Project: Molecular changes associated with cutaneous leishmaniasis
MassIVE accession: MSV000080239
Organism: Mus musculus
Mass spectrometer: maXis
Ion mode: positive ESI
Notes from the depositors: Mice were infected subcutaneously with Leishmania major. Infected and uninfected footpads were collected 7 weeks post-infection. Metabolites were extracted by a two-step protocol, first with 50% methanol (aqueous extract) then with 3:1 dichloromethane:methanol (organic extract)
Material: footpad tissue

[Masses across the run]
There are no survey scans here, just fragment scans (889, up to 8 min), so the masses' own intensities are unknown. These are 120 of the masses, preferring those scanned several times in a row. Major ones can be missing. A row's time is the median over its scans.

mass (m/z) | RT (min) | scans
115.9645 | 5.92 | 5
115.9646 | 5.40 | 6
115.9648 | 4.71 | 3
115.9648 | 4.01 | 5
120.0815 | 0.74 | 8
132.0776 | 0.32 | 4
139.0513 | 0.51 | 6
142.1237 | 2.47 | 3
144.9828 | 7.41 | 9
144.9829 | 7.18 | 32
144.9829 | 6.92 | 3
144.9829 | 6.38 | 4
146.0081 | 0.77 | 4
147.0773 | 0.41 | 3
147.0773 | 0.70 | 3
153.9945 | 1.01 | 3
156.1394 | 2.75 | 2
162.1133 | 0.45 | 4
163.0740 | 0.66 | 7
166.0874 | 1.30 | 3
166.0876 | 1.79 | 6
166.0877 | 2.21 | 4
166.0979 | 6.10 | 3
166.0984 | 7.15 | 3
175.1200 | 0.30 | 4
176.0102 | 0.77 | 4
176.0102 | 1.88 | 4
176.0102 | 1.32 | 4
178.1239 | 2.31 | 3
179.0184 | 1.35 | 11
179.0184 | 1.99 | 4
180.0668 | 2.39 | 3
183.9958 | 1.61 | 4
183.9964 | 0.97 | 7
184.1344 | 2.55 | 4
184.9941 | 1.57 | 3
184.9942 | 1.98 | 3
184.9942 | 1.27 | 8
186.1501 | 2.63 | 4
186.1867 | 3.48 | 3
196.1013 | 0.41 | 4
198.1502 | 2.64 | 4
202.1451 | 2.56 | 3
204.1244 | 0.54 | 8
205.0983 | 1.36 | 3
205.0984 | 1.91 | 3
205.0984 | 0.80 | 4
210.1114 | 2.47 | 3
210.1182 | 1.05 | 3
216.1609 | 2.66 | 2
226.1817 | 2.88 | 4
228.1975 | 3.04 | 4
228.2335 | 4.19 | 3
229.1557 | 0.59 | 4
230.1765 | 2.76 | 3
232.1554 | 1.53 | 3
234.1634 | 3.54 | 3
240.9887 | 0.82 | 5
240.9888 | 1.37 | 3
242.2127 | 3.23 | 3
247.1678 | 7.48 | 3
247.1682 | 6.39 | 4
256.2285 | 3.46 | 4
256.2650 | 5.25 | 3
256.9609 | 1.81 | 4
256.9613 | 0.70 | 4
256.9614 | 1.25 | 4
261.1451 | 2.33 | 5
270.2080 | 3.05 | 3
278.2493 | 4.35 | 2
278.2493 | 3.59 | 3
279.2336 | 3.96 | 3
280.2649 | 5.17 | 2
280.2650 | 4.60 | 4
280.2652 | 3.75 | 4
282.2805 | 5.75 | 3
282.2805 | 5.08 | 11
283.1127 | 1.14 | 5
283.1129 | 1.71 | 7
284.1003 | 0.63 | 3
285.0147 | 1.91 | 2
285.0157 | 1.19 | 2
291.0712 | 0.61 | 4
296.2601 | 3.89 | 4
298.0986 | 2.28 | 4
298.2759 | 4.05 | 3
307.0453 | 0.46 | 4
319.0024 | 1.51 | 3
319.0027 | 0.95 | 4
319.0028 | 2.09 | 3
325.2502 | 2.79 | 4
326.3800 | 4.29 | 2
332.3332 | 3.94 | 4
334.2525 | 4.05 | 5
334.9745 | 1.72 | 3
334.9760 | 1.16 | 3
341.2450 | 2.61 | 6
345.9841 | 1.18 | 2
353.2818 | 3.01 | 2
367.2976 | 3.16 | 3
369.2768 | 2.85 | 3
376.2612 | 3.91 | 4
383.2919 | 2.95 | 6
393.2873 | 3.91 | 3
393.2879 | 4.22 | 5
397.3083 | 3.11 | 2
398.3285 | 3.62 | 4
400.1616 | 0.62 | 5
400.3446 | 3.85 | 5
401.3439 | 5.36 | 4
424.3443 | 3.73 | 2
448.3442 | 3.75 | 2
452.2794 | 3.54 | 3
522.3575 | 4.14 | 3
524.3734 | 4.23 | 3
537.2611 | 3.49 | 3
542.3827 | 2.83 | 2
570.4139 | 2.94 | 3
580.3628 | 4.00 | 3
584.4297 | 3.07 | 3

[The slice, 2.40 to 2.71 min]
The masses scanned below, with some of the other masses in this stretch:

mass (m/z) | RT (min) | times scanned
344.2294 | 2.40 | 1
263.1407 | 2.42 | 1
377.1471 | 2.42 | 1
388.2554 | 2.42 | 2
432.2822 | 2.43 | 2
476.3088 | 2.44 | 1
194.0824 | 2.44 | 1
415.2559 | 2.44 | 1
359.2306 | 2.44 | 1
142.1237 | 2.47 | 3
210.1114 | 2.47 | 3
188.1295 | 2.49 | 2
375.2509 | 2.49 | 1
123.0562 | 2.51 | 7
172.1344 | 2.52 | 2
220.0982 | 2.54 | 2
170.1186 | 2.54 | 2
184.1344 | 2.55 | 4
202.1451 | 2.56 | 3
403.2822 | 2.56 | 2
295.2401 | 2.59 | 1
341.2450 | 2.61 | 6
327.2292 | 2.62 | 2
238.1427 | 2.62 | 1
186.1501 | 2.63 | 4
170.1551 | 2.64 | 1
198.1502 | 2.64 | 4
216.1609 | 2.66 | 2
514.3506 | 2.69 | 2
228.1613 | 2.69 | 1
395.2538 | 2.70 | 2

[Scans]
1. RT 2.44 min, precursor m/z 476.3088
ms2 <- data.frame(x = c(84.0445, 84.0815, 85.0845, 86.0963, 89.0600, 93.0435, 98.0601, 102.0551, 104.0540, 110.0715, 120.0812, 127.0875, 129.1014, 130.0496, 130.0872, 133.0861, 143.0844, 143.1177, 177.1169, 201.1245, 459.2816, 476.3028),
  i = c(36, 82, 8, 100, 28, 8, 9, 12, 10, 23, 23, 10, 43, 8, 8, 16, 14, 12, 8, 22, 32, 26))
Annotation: Mass differences fit NH3 to 459.2816. Tentative composition C20H46NO11+. This scan alone may not settle the call.

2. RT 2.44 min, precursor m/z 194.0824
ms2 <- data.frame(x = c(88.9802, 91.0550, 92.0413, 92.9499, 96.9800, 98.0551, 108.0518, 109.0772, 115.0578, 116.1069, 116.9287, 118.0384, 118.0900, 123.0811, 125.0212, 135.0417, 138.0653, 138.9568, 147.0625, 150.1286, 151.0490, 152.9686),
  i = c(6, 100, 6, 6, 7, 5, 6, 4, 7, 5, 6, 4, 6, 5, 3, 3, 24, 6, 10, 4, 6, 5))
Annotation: Tentative composition C10H12NO3+.

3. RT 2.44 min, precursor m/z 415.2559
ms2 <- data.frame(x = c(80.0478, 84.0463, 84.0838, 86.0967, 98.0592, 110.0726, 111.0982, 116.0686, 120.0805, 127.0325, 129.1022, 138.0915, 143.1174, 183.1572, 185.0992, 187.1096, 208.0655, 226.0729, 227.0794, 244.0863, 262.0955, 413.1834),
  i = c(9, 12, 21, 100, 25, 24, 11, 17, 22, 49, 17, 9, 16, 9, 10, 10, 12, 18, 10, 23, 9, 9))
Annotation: Low-mass fragments fit 86.0967 C5H12N+, 84.0463 C4H6NO+. Often a marker: 86.0967 (leucine or isoleucine immonium); isomers are possible. Formula: undetermined. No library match.

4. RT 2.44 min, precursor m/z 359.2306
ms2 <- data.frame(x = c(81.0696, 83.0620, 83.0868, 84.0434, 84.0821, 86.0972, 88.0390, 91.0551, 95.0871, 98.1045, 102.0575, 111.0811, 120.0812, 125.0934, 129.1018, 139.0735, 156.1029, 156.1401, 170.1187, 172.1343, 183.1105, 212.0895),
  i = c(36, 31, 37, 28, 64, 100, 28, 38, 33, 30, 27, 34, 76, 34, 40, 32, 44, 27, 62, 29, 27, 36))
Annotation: Tentative composition C16H31N4O5+. The call may need more than this one scan.

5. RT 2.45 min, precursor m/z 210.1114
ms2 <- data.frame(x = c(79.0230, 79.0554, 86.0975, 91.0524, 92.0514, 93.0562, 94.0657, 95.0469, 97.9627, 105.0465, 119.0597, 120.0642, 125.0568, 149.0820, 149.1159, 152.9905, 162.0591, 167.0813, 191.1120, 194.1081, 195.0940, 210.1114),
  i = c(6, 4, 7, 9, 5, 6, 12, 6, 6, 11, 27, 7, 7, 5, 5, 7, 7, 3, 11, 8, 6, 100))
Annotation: Ion C9H17NNaO3+, likely [M+Na]+ of C9H17NO3; structure open. This ion alone may not settle the call.

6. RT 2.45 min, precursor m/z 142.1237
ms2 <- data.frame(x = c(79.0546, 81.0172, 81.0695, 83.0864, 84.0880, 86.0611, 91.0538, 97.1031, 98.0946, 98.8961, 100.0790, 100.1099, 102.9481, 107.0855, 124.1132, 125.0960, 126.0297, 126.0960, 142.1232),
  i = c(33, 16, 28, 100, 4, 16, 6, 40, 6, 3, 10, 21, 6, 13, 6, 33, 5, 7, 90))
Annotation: The ion is C8H16NO+.

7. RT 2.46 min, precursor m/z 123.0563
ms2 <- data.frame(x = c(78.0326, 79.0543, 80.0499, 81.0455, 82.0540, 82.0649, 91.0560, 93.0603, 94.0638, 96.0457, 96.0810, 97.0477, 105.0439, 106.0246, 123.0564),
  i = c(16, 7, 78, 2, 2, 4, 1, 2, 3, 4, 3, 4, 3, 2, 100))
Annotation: Mass differences fit HNCO to 80.0499. Likely Nicotinamide, NC(=O)c1cccnc1 (C6H6N2O, [M+H]+). Likely class: Pyridines and derivatives.
Ranked candidates for C6H6N2O [M+H]+:
Nicotinamide, NC(=O)c1cccnc1 0.88
something else 0.12

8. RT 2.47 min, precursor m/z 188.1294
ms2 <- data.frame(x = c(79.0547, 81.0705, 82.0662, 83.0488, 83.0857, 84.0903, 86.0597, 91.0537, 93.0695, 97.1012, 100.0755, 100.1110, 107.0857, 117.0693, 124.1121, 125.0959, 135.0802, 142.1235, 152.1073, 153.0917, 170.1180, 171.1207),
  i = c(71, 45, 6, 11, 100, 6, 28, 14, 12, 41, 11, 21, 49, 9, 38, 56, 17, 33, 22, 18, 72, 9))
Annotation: Appears at about the same time as scan 5, and together they fit one molecule, C9H17NO3, as [M+Na]+ there and [M+H]+ here. So this ion is probably C9H18NO3+.
Ranked candidates for C9H17NO3 [M+H]+:
9-amino-9-oxononanoic acid, NC(=O)CCCCCCCC(=O)O 0.20
something else 0.80

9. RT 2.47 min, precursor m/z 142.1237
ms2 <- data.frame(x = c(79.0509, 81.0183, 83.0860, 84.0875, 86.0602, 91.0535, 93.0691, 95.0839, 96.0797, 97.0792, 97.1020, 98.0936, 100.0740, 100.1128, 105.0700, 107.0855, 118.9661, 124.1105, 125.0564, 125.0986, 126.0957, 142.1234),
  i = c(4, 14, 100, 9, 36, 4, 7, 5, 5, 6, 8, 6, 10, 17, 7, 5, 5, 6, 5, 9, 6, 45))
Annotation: Mass differences fit C2H2O to 100.1128, C4H8 to 86.0602. Ion C8H16NO+, likely [M+H]+ of C8H15NO; structure open.

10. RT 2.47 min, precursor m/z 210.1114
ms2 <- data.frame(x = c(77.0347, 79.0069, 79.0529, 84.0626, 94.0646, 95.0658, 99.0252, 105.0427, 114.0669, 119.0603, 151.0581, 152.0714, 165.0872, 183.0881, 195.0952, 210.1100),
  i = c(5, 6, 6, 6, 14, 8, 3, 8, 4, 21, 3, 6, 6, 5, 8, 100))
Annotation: The ion is C9H17NNaO3+. This ion alone may not settle the call.

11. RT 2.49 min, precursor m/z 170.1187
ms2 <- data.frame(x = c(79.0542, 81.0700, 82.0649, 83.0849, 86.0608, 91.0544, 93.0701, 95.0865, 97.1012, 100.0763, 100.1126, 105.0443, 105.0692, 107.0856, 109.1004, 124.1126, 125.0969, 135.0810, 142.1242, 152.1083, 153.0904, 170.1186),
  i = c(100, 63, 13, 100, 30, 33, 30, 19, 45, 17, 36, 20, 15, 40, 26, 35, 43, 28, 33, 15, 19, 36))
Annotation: The ion is C9H16NO2+.

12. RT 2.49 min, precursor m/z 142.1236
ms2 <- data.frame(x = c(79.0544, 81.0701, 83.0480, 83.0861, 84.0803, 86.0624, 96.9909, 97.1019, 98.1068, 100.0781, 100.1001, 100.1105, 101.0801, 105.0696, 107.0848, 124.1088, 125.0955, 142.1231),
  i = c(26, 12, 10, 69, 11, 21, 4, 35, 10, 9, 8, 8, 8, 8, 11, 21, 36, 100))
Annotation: The ion is C8H16NO+.

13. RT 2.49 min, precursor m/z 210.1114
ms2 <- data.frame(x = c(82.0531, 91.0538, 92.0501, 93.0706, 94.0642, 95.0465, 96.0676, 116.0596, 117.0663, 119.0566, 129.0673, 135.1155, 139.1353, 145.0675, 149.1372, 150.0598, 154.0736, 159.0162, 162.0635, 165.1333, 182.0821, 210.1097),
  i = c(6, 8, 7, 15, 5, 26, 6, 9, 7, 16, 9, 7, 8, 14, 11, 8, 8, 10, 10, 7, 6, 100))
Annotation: Ion C9H17NNaO3+, likely [M+Na]+ of C9H17NO3; structure open. This ion alone may not settle the call.

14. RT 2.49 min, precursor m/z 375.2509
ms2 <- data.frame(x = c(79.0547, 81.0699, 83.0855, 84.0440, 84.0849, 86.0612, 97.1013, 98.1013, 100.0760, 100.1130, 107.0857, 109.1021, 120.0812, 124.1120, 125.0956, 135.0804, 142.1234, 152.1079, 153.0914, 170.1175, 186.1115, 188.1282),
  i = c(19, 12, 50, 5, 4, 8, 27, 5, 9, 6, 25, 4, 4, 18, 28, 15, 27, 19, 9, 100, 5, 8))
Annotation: The ion is C18H35N2O6+. Likely class: Fatty Acyls.

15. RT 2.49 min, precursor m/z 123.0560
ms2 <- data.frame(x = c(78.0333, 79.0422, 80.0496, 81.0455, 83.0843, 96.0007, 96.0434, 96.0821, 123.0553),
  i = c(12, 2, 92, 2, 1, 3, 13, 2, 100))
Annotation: Mass differences fit HNCO to 80.0496, CH3NO to 78.0333. Likely Nicotinamide, NC(=O)c1cccnc1 (C6H6N2O, [M+H]+).
Ranked candidates for C6H6N2O [M+H]+:
Nicotinamide, NC(=O)c1cccnc1 0.89
something else 0.11

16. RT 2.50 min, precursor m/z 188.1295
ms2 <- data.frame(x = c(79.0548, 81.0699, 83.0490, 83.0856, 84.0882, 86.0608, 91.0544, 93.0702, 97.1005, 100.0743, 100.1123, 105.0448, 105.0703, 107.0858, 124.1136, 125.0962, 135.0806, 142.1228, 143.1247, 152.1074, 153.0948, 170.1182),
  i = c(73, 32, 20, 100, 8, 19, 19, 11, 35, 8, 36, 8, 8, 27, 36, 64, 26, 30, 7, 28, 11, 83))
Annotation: Elutes with scan 5, and together they fit one molecule, C9H17NO3, as [M+Na]+ there and [M+H]+ here. So this ion is probably C9H18NO3+.
Ranked candidates for C9H17NO3 [M+H]+:
9-amino-9-oxononanoic acid, NC(=O)CCCCCCCC(=O)O 0.20
something else 0.80

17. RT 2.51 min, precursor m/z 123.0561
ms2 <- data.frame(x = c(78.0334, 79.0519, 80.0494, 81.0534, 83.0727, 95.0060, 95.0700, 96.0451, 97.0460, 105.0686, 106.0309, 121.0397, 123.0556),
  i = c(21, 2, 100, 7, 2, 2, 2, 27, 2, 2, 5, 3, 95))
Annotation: The ion is C6H7N2O+. Likely class: Pyridines and derivatives.

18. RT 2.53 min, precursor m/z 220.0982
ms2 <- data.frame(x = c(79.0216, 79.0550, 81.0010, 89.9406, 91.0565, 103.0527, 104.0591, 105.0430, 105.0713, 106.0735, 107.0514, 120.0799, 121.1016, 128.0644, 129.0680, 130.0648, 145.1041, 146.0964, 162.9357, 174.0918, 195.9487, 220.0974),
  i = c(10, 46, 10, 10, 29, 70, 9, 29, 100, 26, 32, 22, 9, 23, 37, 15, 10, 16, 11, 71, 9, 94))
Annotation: Mass differences fit CH2O2 to 174.0918, C2H2O3 to 146.0964, C5H7NO3 to 91.0565. Tentative composition C12H14NO3+. This scan alone may not settle the call.

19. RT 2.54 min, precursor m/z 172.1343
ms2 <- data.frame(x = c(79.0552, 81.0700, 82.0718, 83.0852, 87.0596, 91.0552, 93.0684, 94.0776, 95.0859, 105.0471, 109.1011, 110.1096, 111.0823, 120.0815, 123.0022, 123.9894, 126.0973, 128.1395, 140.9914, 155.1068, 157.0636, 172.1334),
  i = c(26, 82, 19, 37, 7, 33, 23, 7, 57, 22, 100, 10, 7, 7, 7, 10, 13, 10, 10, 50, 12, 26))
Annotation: Mass differences fit NH3 to 155.1068, C3H9NO2 to 81.0700. The ion is C9H18NO2+. This scan alone may not settle the call.

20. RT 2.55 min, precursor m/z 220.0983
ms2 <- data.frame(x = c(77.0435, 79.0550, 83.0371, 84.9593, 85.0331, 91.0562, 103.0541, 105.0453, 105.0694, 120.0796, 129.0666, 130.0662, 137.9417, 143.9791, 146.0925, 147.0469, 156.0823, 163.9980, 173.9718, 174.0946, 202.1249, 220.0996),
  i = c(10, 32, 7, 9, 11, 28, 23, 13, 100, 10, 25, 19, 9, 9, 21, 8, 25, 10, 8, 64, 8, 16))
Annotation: Mass differences fit CH2O2 + H2O to 156.0823, C5H7NO3 to 91.0562. Tentative composition C12H14NO3+. This scan alone may not settle the call.

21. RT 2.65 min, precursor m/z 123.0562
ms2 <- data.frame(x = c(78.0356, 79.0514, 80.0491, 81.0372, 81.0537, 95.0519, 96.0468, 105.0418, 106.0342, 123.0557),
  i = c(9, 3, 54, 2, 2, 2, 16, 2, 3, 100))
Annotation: Mass differences fit HNCO to 80.0491, CH3NO to 78.0356. Likely Nicotinamide, NC(=O)c1cccnc1 (C6H6N2O, [M+H]+). Likely class: Pyridines and derivatives. This scan alone may not settle the call.
Ranked candidates for C6H6N2O [M+H]+:
Nicotinamide, NC(=O)c1cccnc1 0.79
Isonicotinamide, NC(=O)c1ccncc1 0.04
something else 0.17

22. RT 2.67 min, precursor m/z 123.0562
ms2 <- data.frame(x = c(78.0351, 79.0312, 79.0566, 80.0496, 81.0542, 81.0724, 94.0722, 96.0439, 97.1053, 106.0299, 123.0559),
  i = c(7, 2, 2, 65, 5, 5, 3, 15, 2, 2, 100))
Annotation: Mass differences fit HCN to 96.0439, HNCO to 80.0496, CH3NO to 78.0351. Likely Nicotinamide, NC(=O)c1cccnc1 (C6H6N2O, [M+H]+).
Ranked candidates for C6H6N2O [M+H]+:
Nicotinamide, NC(=O)c1cccnc1 0.89
something else 0.11

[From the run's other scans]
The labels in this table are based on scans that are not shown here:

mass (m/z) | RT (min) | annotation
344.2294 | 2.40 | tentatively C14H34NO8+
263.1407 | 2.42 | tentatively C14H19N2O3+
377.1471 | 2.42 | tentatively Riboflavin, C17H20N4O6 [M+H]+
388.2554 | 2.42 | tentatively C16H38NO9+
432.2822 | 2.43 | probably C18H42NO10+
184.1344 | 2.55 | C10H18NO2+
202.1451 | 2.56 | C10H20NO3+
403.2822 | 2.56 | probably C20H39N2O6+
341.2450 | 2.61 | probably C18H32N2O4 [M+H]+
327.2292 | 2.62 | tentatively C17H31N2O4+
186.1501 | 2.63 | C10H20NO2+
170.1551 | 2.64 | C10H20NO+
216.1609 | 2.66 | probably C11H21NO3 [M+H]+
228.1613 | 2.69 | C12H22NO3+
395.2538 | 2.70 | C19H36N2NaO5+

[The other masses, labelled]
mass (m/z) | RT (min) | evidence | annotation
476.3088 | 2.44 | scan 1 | tentatively C20H46NO11+
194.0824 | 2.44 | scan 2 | tentatively C10H12NO3+
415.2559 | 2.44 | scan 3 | no label
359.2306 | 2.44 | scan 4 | tentatively C16H31N4O5+
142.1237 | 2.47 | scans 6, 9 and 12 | probably C8H15NO [M+H]+
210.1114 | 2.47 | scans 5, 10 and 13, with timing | probably [M+Na]+ of the molecule that gives 188.1295 (C9H17NO3)
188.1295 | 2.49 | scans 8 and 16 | probably C9H17NO3 [M+H]+
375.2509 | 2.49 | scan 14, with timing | probably [2M+H]+ of the molecule that gives 188.1295 (C9H17NO3)
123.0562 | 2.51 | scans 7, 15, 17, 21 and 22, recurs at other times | likely Nicotinamide, C6H6N2O [M+H]+ (perhaps background, or a peak's tail)
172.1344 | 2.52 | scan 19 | probably C9H18NO2+
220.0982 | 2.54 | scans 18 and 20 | tentatively C12H14NO3+
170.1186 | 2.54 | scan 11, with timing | probably [M+H-H2O]+ of the molecule that gives 188.1295 (C9H17NO3)
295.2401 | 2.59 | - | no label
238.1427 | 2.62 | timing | probably [M+Na]+ of the molecule that gives 216.1609 (C11H21NO3)
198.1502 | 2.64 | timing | probably [M+H-H2O]+ of the molecule that gives 216.1609 (C11H21NO3)
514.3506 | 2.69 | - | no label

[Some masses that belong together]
- At 2.49 min, 4 masses probably come from one molecule, C9H17NO3: 188.1295 [M+H]+, 210.1114 [M+Na]+, 170.1186 [M+H-H2O]+ and 375.2509 [2M+H]+.
- At 2.66 min, 3 masses probably come from one molecule, C11H21NO3: 216.1609 [M+H]+, 238.1427 [M+Na]+ and 198.1502 [M+H-H2O]+.